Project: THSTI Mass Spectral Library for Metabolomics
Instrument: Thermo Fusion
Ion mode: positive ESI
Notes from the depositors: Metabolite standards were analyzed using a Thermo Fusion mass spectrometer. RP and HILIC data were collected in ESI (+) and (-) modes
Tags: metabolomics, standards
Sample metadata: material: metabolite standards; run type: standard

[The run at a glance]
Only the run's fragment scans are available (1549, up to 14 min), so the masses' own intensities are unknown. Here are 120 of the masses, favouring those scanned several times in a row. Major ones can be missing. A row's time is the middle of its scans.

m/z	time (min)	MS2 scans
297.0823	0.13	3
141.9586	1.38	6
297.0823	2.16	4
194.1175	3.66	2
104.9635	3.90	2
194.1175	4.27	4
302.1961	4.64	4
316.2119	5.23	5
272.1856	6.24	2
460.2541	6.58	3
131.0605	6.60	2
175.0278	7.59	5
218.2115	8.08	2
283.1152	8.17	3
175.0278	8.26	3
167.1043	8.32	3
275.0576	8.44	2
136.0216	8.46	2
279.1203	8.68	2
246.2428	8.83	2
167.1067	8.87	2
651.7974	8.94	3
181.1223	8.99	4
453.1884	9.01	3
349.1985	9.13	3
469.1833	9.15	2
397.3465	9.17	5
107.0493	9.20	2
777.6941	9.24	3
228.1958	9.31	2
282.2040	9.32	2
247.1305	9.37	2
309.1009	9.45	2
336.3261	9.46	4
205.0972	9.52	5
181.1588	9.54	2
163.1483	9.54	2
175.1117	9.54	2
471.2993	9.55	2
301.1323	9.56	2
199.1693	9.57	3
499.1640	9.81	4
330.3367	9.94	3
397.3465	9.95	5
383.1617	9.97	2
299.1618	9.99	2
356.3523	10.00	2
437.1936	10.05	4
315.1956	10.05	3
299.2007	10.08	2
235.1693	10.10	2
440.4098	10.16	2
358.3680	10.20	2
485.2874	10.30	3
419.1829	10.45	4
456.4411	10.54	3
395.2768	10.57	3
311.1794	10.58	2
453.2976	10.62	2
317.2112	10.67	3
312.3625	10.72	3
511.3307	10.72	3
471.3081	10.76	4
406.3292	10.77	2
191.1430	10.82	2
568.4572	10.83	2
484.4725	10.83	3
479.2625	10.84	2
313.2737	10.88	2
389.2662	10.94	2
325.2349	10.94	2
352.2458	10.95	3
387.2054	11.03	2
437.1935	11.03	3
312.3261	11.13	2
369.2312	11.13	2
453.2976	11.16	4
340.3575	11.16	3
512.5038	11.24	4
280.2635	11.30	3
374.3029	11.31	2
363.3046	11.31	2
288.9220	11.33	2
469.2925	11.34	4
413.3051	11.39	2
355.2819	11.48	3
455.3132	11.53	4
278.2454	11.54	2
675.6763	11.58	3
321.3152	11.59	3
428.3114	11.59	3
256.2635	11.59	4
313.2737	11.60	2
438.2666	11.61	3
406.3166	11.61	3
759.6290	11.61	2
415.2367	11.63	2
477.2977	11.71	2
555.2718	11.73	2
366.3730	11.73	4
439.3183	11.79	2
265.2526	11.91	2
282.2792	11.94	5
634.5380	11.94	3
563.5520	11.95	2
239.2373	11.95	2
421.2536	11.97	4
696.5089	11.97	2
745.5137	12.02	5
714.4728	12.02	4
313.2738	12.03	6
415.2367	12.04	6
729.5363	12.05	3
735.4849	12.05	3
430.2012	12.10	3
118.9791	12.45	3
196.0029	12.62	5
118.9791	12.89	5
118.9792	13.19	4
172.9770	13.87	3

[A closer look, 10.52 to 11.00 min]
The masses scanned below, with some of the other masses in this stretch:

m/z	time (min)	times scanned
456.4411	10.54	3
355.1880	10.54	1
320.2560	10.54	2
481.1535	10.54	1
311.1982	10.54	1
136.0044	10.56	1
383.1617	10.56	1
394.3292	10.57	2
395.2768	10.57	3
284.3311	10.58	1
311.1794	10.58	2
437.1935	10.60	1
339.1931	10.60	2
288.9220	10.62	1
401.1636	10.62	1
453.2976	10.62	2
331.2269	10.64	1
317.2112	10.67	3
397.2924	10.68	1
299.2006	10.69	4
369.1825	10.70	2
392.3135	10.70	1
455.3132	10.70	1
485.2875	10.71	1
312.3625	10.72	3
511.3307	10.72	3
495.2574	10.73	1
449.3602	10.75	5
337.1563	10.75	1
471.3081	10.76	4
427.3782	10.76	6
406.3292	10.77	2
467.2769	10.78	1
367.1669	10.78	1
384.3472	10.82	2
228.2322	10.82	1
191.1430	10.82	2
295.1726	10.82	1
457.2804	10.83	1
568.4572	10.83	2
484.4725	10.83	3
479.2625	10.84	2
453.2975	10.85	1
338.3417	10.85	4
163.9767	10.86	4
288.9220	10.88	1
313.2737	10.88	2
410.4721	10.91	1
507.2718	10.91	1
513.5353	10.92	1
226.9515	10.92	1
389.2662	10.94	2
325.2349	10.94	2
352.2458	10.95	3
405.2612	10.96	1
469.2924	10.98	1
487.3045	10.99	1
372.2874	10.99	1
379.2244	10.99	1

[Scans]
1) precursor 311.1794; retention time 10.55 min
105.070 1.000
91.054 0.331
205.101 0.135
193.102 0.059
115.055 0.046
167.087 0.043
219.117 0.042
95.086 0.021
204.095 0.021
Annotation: Ranked ion formulas (unconfirmed): C24H23+, score 0.82. Under C24H23+: assigned product ions: 219.117 C17H15+, 205.101 C16H13+, 193.102 C15H13+, 167.087 C13H11+, 115.055 C9H7+, 105.070 C8H9+, 91.054 C7H7+. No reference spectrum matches.

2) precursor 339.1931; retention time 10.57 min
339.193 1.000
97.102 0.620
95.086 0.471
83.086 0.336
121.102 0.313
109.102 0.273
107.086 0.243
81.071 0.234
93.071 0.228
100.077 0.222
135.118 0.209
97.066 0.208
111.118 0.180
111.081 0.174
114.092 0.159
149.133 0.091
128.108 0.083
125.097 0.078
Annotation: Ion C20H28NaO3+, likely [M+Na]+ of C20H28O3; structure open. Another ion of the same compound would help confirm this.
Fragment ions: 81.071 = C6H9+; 83.086 = C6H11+; 93.071 = C7H9+; 95.086 = C7H11+; 97.066 = C6H9O+; 97.102 = C7H13+; 107.086 = C8H11+; 109.102 = C8H13+; 111.081 = C7H11O+; 111.118 = C8H15+; 121.102 = C9H13+; 125.097 = C8H13O+; 135.118 = C10H15+; 149.133 = C11H17+; 339.193 = C20H28NaO3+ precursor

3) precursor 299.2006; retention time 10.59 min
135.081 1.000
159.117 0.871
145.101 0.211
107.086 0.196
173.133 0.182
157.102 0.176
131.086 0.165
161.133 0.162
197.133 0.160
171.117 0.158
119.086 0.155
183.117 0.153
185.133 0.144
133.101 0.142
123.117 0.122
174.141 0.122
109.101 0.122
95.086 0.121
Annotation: Composition C20H27O2+; not identified further.
Fragment ions: 95.086 = C7H11+; 107.086 = C8H11+; 109.101 = C8H13+; 119.086 = C9H11+; 123.117 = C9H15+; 131.086 = C10H11+; 133.101 = C10H13+; 135.081 = C9H11O+; 145.101 = C11H13+; 157.102 = C12H13+; 159.117 = C12H15+; 161.133 = C12H17+; 171.117 = C13H15+; 173.133 = C13H17+; 174.141 = C13H18+•; 183.117 = C14H15+; 185.133 = C14H17+; 197.133 = C15H17+

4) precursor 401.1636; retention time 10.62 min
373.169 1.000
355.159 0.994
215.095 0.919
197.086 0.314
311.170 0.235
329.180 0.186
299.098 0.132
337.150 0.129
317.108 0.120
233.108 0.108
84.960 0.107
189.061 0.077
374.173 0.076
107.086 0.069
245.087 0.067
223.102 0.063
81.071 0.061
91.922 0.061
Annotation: Neutral losses: CO to 373.169, CH2O2 to 355.159. Formula: undetermined. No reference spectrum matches.

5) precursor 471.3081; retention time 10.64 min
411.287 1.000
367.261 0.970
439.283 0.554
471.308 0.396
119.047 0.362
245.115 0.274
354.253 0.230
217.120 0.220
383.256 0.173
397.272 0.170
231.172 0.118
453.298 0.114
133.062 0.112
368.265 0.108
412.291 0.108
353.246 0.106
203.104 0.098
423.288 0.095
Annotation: Ion C27H44NaO5+, likely [M+Na]+ of C27H44O5; structure open. A better scan would help confirm this.
Possible structures for C27H44O5 [M+Na]+ (probability): 2-Deoxyecdysone, CC(C(O)CCC(C)(C)O)C1CCC2(O)C3=CC(=O)C4CC(O)CCC4(C)C3CCC12C: 0.24; not listed: 0.76
Fragment ions: 119.047 = C6H8NaO+; 133.062 = C7H10NaO+; 203.104 = C11H16NaO2+; 217.120 = C12H18NaO2+; 231.172 = C14H24NaO+; 245.115 = C13H18NaO3+; 353.246 = C22H34NaO2+; 354.253 = C22H35NaO2+•; 367.261 = C23H36NaO2+; 383.256 = C23H36NaO3+ (C4H8O2 lost); 397.272 = C24H38NaO3+ (C3H6O2 lost); 411.287 = C25H40NaO3+ (C2H4O2 lost); 423.288 = C26H40NaO3+ (CH4O2 lost); 439.283 = C26H40NaO4+ (CH4O lost); 453.298 = C27H42NaO4+ (H2O lost); 471.308 = C27H44NaO5+ precursor

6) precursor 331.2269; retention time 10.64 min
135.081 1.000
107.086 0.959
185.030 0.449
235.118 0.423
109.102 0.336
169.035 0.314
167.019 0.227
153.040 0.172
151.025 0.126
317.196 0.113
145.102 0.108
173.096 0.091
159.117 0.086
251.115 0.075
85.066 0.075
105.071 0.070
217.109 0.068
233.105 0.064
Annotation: Ion C21H31O3+, likely [M+H]+ of C21H30O3; structure open.
Possible structures for C21H30O3 [M+H]+ (probability): Furospongin 1, CC(=CCCc1ccoc1)CC(O)CC(C)CCCc1ccoc1: 0.15; 1,11-bis(furan-3-yl)-4,8-dimethylundec-7-en-5-ol, CC(=CCC(O)C(C)CCCc1ccoc1)CCCc1ccoc1: 0.09; COCC12CCC(=O)C=C1C(C)CC1C3CCC(=O)C3(C)CCC12: 0.03; not listed: 0.73
Fragment ions: 85.066 = C5H9O+; 105.071 = C8H9+; 107.086 = C8H11+; 109.102 = C8H13+; 135.081 = C9H11O+; 145.102 = C11H13+; 159.117 = C12H15+; 173.096 = C12H13O+

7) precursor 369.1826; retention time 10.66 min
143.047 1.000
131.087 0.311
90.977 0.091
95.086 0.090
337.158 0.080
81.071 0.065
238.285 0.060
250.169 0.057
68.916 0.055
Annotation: Elutes with scan 6, and together they fit one molecule, C21H30O3, as [M+H]+ there and [M+K]+ here. That would make the ion C21H30KO3+.
Fragment ions: 81.071 = C6H9+; 95.086 = C7H11+; 131.087 = C10H11+; 143.047 = C5H12KO2+

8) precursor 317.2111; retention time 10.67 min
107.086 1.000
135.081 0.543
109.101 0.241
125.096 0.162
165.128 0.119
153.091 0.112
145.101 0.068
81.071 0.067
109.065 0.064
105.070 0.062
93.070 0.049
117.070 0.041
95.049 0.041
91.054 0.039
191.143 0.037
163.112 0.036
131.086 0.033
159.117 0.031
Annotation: Comes out with scan 2, and together they fit one molecule, C20H28O3, as [M+Na]+ there and [M+H]+ here. That would make the ion C20H29O3+.
Fragment ions: 81.071 = C6H9+; 93.070 = C7H9+; 95.049 = C6H7O+; 105.070 = C8H9+; 107.086 = C8H11+; 109.065 = C7H9O+; 109.101 = C8H13+; 117.070 = C9H9+; 125.096 = C8H13O+; 135.081 = C9H11O+; 145.101 = C11H13+; 153.091 = C9H13O2+; 165.128 = C11H17O+

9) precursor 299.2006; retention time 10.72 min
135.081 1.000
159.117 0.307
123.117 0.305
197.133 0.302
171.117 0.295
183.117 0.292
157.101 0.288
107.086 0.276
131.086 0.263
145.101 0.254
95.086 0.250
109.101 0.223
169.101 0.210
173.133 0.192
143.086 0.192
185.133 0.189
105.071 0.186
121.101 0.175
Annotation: Composition C20H27O2+; not identified further.
Fragment ions: 95.086 = C7H11+; 105.071 = C8H9+; 107.086 = C8H11+; 109.101 = C8H13+; 121.101 = C9H13+; 123.117 = C9H15+; 131.086 = C10H11+; 135.081 = C9H11O+; 143.086 = C11H11+; 145.101 = C11H13+; 157.101 = C12H13+; 159.117 = C12H15+; 169.101 = C13H13+; 171.117 = C13H15+; 173.133 = C13H17+; 183.117 = C14H15+; 185.133 = C14H17+; 197.133 = C15H17+

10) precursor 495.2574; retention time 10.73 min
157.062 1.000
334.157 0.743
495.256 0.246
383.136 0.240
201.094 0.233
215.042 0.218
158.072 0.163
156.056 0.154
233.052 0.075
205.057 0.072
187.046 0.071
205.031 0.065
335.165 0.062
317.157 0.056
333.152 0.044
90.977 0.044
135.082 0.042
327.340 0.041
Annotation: Low-mass fragments fit 158.072 C9H8N3+, 156.056 C9H6N3+. Formula: undetermined. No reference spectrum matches.

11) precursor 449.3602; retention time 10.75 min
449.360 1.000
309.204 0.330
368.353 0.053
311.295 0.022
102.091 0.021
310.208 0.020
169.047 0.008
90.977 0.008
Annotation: Ion C26H50NaO4+, likely [M+Na]+ of C26H50O4; structure open.
Possible structures for C26H50O4 [M+Na]+ (probability): bis(8-methylnonyl) hexanedioate, CC(C)CCCCCCCOC(=O)CCCCC(=O)OCCCCCCCC(C)C: 0.24; bis(2-propylheptyl) hexanedioate, CCCCCC(CCC)COC(=O)CCCCC(=O)OCC(CCC)CCCCC: 0.13; bis(2-ethyloctyl) hexanedioate, CCCCCCC(CC)COC(=O)CCCCC(=O)OCC(CC)CCCCCC: 0.05; bis(5-methyl-2-propan-2-ylhexyl) hexanedioate, CC(C)CCC(COC(=O)CCCCC(=O)OCC(CCC(C)C)C(C)C)C(C)C: 0.04; not listed: 0.54
Fragment ions: 309.204 = C16H30NaO4+; 311.295 = C20H39O2+; 449.360 = C26H50NaO4+ precursor

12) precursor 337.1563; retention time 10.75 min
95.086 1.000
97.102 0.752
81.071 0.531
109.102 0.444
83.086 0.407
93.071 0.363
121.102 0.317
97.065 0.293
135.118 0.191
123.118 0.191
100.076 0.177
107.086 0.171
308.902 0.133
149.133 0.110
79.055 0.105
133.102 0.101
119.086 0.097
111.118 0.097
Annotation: Composition C20H26KO2+; not identified further. Another ion of the same compound would help confirm this.
Fragment ions: 79.055 = C6H7+; 81.071 = C6H9+; 83.086 = C6H11+; 93.071 = C7H9+; 95.086 = C7H11+; 97.065 = C6H9O+; 97.102 = C7H13+; 107.086 = C8H11+; 109.102 = C8H13+; 111.118 = C8H15+; 119.086 = C9H11+; 121.102 = C9H13+; 123.118 = C9H15+; 133.102 = C10H13+; 135.118 = C10H15+; 149.133 = C11H17+

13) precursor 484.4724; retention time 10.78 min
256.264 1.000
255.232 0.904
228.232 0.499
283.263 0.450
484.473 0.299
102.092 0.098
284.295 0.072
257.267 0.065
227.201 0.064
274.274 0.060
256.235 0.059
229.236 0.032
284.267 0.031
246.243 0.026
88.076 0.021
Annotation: Best ion formula, uncertain: C30H62NO3+.
Fragment ions: 102.092 = C5H12NO+; 227.201 = C14H27O2+; 228.232 = C14H30NO+; 255.232 = C16H31O2+; 256.264 = C16H34NO+; 274.274 = C16H36NO2+; 283.263 = C18H35O2+; 284.295 = C18H38NO+; 484.473 = C30H62NO3+ precursor

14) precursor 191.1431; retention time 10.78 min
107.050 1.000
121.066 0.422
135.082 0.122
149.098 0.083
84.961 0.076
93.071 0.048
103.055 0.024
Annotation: Best ion formula, uncertain: C13H19O+. This spectrum alone may not be enough to confirm it.
Fragment ions: 93.071 = C7H9+ (C6H10O lost); 107.050 = C7H7O+ (C6H12 lost)

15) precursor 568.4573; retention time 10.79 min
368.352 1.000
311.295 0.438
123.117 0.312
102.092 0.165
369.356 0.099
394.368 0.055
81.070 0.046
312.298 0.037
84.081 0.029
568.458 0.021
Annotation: Composition C33H62NO6+; not identified further.
Fragment ions: 81.070 = C6H9+; 102.092 = C5H12NO+; 123.117 = C9H15+; 311.295 = C20H39O2+; 368.352 = C23H46NO2+; 568.458 = C33H62NO6+ precursor

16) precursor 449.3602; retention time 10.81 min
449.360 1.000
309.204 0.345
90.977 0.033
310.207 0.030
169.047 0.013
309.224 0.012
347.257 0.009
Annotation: Ion C26H50NaO4+, likely [M+Na]+ of C26H50O4; structure open.
Possible structures for C26H50O4 [M+Na]+ (probability): bis(8-methylnonyl) hexanedioate, CC(C)CCCCCCCOC(=O)CCCCC(=O)OCCCCCCCC(C)C: 0.24; bis(2-propylheptyl) hexanedioate, CCCCCC(CCC)COC(=O)CCCCC(=O)OCC(CCC)CCCCC: 0.13; bis(2-ethyloctyl) hexanedioate, CCCCCCC(CC)COC(=O)CCCCC(=O)OCC(CC)CCCCCC: 0.05; bis(5-methyl-2-propan-2-ylhexyl) hexanedioate, CC(C)CCC(COC(=O)CCCCC(=O)OCC(CCC(C)C)C(C)C)C(C)C: 0.04; not listed: 0.54
Fragment ions: 309.204 = C16H30NaO4+; 449.360 = C26H50NaO4+ precursor

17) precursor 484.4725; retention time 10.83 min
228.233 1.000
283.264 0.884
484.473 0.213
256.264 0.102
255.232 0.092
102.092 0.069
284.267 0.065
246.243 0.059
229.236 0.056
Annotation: Best ion formula, uncertain: C30H62NO3+. Class: Fatty Acyls.
Possible structures for C30H61NO3 [M+H]+ (probability): CCCCCCCCCCCCCCCC(=O)OCCN(CCO)CCCCCCCCCC (in silico): 0.10; not listed: 0.90
Fragment ions: 102.092 = C5H12NO+; 228.233 = C14H30NO+; 246.243 = C14H32NO2+; 255.232 = C16H31O2+; 256.264 = C16H34NO+; 283.264 = C18H35O2+; 484.473 = C30H62NO3+ precursor

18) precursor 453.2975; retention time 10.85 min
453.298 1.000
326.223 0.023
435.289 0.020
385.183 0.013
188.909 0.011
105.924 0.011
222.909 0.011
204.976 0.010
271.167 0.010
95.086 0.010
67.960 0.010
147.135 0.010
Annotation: Best ion formula, uncertain: C27H42NaO4+. Another ion of the same compound would help confirm this.

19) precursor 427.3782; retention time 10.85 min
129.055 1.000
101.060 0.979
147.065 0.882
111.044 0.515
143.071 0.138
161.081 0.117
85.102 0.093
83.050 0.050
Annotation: Ion C26H51O4+, likely [M+H]+ of C26H50O4; structure open.
Possible structures for C26H50O4 [M+H]+ (probability): bis(8-methylnonyl) hexanedioate, CC(C)CCCCCCCOC(=O)CCCCC(=O)OCCCCCCCC(C)C: 0.21; didecyl hexanedioate, CCCCCCCCCCOC(=O)CCCCC(=O)OCCCCCCCCCC: 0.08; bis(5-methyl-2-propan-2-ylhexyl) hexanedioate, CC(C)CCC(COC(=O)CCCCC(=O)OCC(CCC(C)C)C(C)C)C(C)C: 0.03; not listed: 0.68
Fragment ions: 83.050 = C5H7O+; 85.102 = C6H13+; 101.060 = C5H9O2+; 111.044 = C6H7O2+; 129.055 = C6H9O3+; 143.071 = C7H11O3+; 147.065 = C6H11O4+; 161.081 = C7H13O4+

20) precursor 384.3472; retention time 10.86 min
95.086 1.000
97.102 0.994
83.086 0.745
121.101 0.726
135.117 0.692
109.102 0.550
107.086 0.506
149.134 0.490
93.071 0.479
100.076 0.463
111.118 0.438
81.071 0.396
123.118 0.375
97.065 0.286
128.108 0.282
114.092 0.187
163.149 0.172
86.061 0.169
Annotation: Ion C23H46NO3+, likely [M+H]+ of C23H45NO3; structure open.
Possible structures for C23H45NO3 [M+H]+ (probability): 23-amino-23-oxotricosanoic acid, NC(=O)CCCCCCCCCCCCCCCCCCCCCC(=O)O: 0.13; not listed: 0.87
Fragment ions: 81.071 = C6H9+; 83.086 = C6H11+; 86.061 = C4H8NO+; 93.071 = C7H9+; 95.086 = C7H11+; 97.065 = C6H9O+; 97.102 = C7H13+; 100.076 = C5H10NO+; 107.086 = C8H11+; 109.102 = C8H13+; 111.118 = C8H15+; 114.092 = C6H12NO+; 121.101 = C9H13+; 123.118 = C9H15+; 128.108 = C7H14NO+; 135.117 = C10H15+; 149.134 = C11H17+; 163.149 = C12H19+

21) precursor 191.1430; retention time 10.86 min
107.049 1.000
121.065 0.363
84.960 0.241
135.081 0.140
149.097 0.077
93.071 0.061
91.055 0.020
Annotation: Composition C13H19O+; not identified further.
Fragment ions: 93.071 = C7H9+ (C6H10O lost); 107.049 = C7H7O+ (C6H12 lost); 121.065 = C8H9O+ (C5H10 lost); 135.081 = C9H11O+ (C4H8 lost); 149.097 = C10H13O+ (C3H6 lost)

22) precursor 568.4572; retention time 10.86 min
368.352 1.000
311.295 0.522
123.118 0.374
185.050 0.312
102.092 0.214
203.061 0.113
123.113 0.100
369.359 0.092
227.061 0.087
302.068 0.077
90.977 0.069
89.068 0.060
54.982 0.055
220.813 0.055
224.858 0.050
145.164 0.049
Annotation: Ion C33H62NO6+, likely [M+H]+ of C33H61NO6; structure open. Class: Fatty Acyls. A better scan would help confirm this.
Possible structures for C33H61NO6 [M+H]+ (probability): CCCCCCCCCCCCCCCCCC(=O)OCCN1C(C)(C)CC(OC(=O)CCC(=O)O)CC1(C)C (in silico): 0.20; not listed: 0.80
Fragment ions: 102.092 = C5H12NO+; 123.118 = C9H15+; 311.295 = C20H39O2+; 368.352 = C23H46NO2+

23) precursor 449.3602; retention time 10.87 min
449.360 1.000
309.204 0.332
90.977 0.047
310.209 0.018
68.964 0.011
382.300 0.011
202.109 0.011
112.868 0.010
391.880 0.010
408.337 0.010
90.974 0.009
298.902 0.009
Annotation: Ion C26H50NaO4+, likely [M+Na]+ of C26H50O4; structure open.
Possible structures for C26H50O4 [M+Na]+ (probability): bis(8-methylnonyl) hexanedioate, CC(C)CCCCCCCOC(=O)CCCCC(=O)OCCCCCCCC(C)C: 0.14; didecyl hexanedioate, CCCCCCCCCCOC(=O)CCCCC(=O)OCCCCCCCCCC: 0.05; bis(2-propylheptyl) hexanedioate, CCCCCC(CCC)COC(=O)CCCCC(=O)OCC(CCC)CCCCC: 0.04; not listed: 0.77
Fragment ions: 309.204 = C16H30NaO4+; 449.360 = C26H50NaO4+ precursor

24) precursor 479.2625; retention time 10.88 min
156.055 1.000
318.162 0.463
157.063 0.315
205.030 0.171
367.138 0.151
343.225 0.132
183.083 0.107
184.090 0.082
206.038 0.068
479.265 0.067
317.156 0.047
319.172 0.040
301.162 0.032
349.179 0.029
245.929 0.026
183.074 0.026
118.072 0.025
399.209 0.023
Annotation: Best ion formula, uncertain: C25H44NaO3S2+.
Fragment ions: 157.063 = C9H10NaO+; 318.162 = C17H27NaO2S+•; 343.225 = C20H32NaO3+; 367.138 = C17H28NaO3S2+; 479.265 = C25H44NaO3S2+ precursor

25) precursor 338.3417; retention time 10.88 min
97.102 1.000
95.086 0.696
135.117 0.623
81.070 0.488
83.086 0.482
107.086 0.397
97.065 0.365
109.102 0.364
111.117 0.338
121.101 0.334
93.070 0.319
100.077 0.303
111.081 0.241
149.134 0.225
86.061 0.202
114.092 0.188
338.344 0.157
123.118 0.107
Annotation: Ion C22H44NO+, likely [M+H]+ of C22H43NO; structure open.
Fragment ions: 81.070 = C6H9+; 83.086 = C6H11+; 86.061 = C4H8NO+; 93.070 = C7H9+; 95.086 = C7H11+; 97.065 = C6H9O+; 97.102 = C7H13+; 100.077 = C5H10NO+; 107.086 = C8H11+; 109.102 = C8H13+; 111.081 = C7H11O+; 111.117 = C8H15+; 114.092 = C6H12NO+; 121.101 = C9H13+; 123.118 = C9H15+; 135.117 = C10H15+; 338.344 = C22H44NO+ precursor

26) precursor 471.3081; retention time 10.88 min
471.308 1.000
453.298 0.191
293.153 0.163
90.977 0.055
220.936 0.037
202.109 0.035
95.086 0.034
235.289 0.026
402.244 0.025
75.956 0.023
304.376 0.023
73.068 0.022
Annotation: Best ion formula, uncertain: C27H44NaO5+. A better scan would help confirm this.

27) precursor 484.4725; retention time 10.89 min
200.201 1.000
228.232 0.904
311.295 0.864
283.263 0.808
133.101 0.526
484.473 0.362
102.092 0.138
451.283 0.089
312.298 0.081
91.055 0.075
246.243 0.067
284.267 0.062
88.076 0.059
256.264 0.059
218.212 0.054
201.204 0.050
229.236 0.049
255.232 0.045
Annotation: Best ion formula, uncertain: C30H62NO3+. A better scan would help confirm this.
Fragment ions: 88.076 = C4H10NO+; 91.055 = C7H7+; 102.092 = C5H12NO+; 133.101 = C10H13+; 200.201 = C12H26NO+; 218.212 = C12H28NO2+; 228.232 = C14H30NO+; 246.243 = C14H32NO2+; 255.232 = C16H31O2+; 256.264 = C16H34NO+; 283.263 = C18H35O2+; 311.295 = C20H39O2+; 484.473 = C30H62NO3+ precursor

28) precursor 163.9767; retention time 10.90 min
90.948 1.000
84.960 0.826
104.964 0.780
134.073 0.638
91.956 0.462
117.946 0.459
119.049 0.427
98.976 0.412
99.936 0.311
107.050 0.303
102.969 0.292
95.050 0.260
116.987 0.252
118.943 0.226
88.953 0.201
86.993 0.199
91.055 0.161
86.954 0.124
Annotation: Likely inorganic or metal-containing ion.

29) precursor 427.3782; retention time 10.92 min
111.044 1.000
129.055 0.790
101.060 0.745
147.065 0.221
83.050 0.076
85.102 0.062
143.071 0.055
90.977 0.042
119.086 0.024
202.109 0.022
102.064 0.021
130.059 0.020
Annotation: Ion C26H51O4+, likely [M+H]+ of C26H50O4; structure open.
Possible structures for C26H50O4 [M+H]+ (probability): bis(8-methylnonyl) hexanedioate, CC(C)CCCCCCCOC(=O)CCCCC(=O)OCCCCCCCC(C)C: 0.21; didecyl hexanedioate, CCCCCCCCCCOC(=O)CCCCC(=O)OCCCCCCCCCC: 0.08; bis(5-methyl-2-propan-2-ylhexyl) hexanedioate, CC(C)CCC(COC(=O)CCCCC(=O)OCC(CCC(C)C)C(C)C)C(C)C: 0.03; not listed: 0.68
Fragment ions: 83.050 = C5H7O+; 85.102 = C6H13+; 101.060 = C5H9O2+; 111.044 = C6H7O2+; 129.055 = C6H9O3+; 143.071 = C7H11O3+; 147.065 = C6H11O4+

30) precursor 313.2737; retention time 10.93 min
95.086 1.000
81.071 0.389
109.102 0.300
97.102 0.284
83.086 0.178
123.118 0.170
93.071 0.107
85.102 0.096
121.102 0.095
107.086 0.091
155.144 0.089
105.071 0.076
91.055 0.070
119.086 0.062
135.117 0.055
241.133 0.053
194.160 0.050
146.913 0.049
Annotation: Likely the lipid MG 16:0 (C19H38O4, [M+H-H2O]+).
Fragment ions: 81.071 = C6H9+; 83.086 = C6H11+; 85.102 = C6H13+; 91.055 = C7H7+; 93.071 = C7H9+; 95.086 = C7H11+; 97.102 = C7H13+; 105.071 = C8H9+; 107.086 = C8H11+; 109.102 = C8H13+; 119.086 = C9H11+; 121.102 = C9H13+; 123.118 = C9H15+; 135.117 = C10H15+; 155.144 = C10H19O+

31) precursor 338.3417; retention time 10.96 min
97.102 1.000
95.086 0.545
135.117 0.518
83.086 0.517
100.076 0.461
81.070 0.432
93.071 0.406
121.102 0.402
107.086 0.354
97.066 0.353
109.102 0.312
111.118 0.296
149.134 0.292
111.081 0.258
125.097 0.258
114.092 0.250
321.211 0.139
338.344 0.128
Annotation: Ion C22H44NO+, likely [M+H]+ of C22H43NO; structure open. Class: Fatty Acyls.
Fragment ions: 81.070 = C6H9+; 83.086 = C6H11+; 93.071 = C7H9+; 95.086 = C7H11+; 97.066 = C6H9O+; 97.102 = C7H13+; 100.076 = C5H10NO+; 107.086 = C8H11+; 109.102 = C8H13+; 111.081 = C7H11O+; 111.118 = C8H15+; 114.092 = C6H12NO+; 121.102 = C9H13+; 125.097 = C8H13O+; 135.117 = C10H15+; 149.134 = C11H17+; 338.344 = C22H44NO+ precursor

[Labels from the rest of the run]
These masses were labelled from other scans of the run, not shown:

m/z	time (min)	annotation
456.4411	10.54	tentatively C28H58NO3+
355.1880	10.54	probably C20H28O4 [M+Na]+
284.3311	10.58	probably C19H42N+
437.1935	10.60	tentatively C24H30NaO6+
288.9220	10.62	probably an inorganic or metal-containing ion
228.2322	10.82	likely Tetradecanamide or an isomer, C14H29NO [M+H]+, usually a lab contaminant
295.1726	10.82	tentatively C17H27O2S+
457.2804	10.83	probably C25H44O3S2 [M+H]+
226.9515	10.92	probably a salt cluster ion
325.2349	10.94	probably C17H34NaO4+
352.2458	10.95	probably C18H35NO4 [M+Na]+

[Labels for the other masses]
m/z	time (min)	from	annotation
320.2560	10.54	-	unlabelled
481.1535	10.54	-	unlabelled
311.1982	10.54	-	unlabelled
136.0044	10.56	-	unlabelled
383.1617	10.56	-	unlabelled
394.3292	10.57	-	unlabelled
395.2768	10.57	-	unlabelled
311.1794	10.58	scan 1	unlabelled
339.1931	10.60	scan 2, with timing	probably [M+Na]+ of the molecule that gives 317.2112 (C20H28O3)
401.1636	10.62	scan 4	unlabelled
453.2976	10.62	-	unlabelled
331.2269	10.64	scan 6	probably C21H30O3 [M+H]+
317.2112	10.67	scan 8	probably C20H28O3 [M+H]+
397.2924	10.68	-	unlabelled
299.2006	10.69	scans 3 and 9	C20H27O2+
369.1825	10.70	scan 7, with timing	probably [M+K]+ of the molecule that gives 331.2269 (C21H30O3)
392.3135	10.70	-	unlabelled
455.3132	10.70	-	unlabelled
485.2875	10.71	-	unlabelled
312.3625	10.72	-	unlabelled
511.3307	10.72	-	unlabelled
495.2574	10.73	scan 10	unlabelled
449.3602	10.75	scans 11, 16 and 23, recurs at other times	probably C26H50O4 [M+Na]+ (perhaps background, or a peak's tail)
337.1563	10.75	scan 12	probably C20H26KO2+
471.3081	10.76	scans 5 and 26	probably C27H44O5 [M+Na]+
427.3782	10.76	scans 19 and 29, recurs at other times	probably C26H50O4 [M+H]+ (perhaps background, or a peak's tail)
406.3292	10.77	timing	probably [M+Na]+ of the molecule that gives 384.3472 (C23H45NO3)
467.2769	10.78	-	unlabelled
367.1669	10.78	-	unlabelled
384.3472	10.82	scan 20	probably C23H45NO3 [M+H]+
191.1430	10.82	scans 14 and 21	tentatively C13H19O+
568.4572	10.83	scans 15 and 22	probably C33H61NO6 [M+H]+
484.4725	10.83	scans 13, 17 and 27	tentatively C30H62NO3+
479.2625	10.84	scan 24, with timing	probably [M+Na]+ of the molecule that gives 457.2804 (C25H44O3S2)
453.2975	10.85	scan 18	tentatively C27H42NaO4+
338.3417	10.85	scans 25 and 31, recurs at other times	probably C22H43NO [M+H]+ (perhaps background, or a peak's tail)
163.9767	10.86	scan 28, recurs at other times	probably an inorganic or metal-containing ion (perhaps background, or a peak's tail)
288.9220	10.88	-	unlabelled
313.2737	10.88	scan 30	likely MG 16:0, C19H38O4 [M+H-H2O]+
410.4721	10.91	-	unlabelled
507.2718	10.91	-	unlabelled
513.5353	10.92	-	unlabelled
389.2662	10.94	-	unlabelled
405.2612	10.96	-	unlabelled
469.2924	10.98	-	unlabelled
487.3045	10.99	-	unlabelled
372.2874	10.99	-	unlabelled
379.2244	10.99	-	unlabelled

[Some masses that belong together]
- At 10.64 min, 2 masses probably come from one molecule, C21H30O3: 331.2269 [M+H]+ and 369.1825 [M+K]+.
- At 10.67 min, 2 masses probably come from one molecule, C20H28O3: 317.2112 [M+H]+ and 339.1931 [M+Na]+.
- At 10.82 min, 2 masses probably come from one molecule, C23H45NO3: 384.3472 [M+H]+ and 406.3292 [M+Na]+.
- At 10.83 min, 2 masses probably come from one molecule, C25H44O3S2: 457.2804 [M+H]+ and 479.2625 [M+Na]+.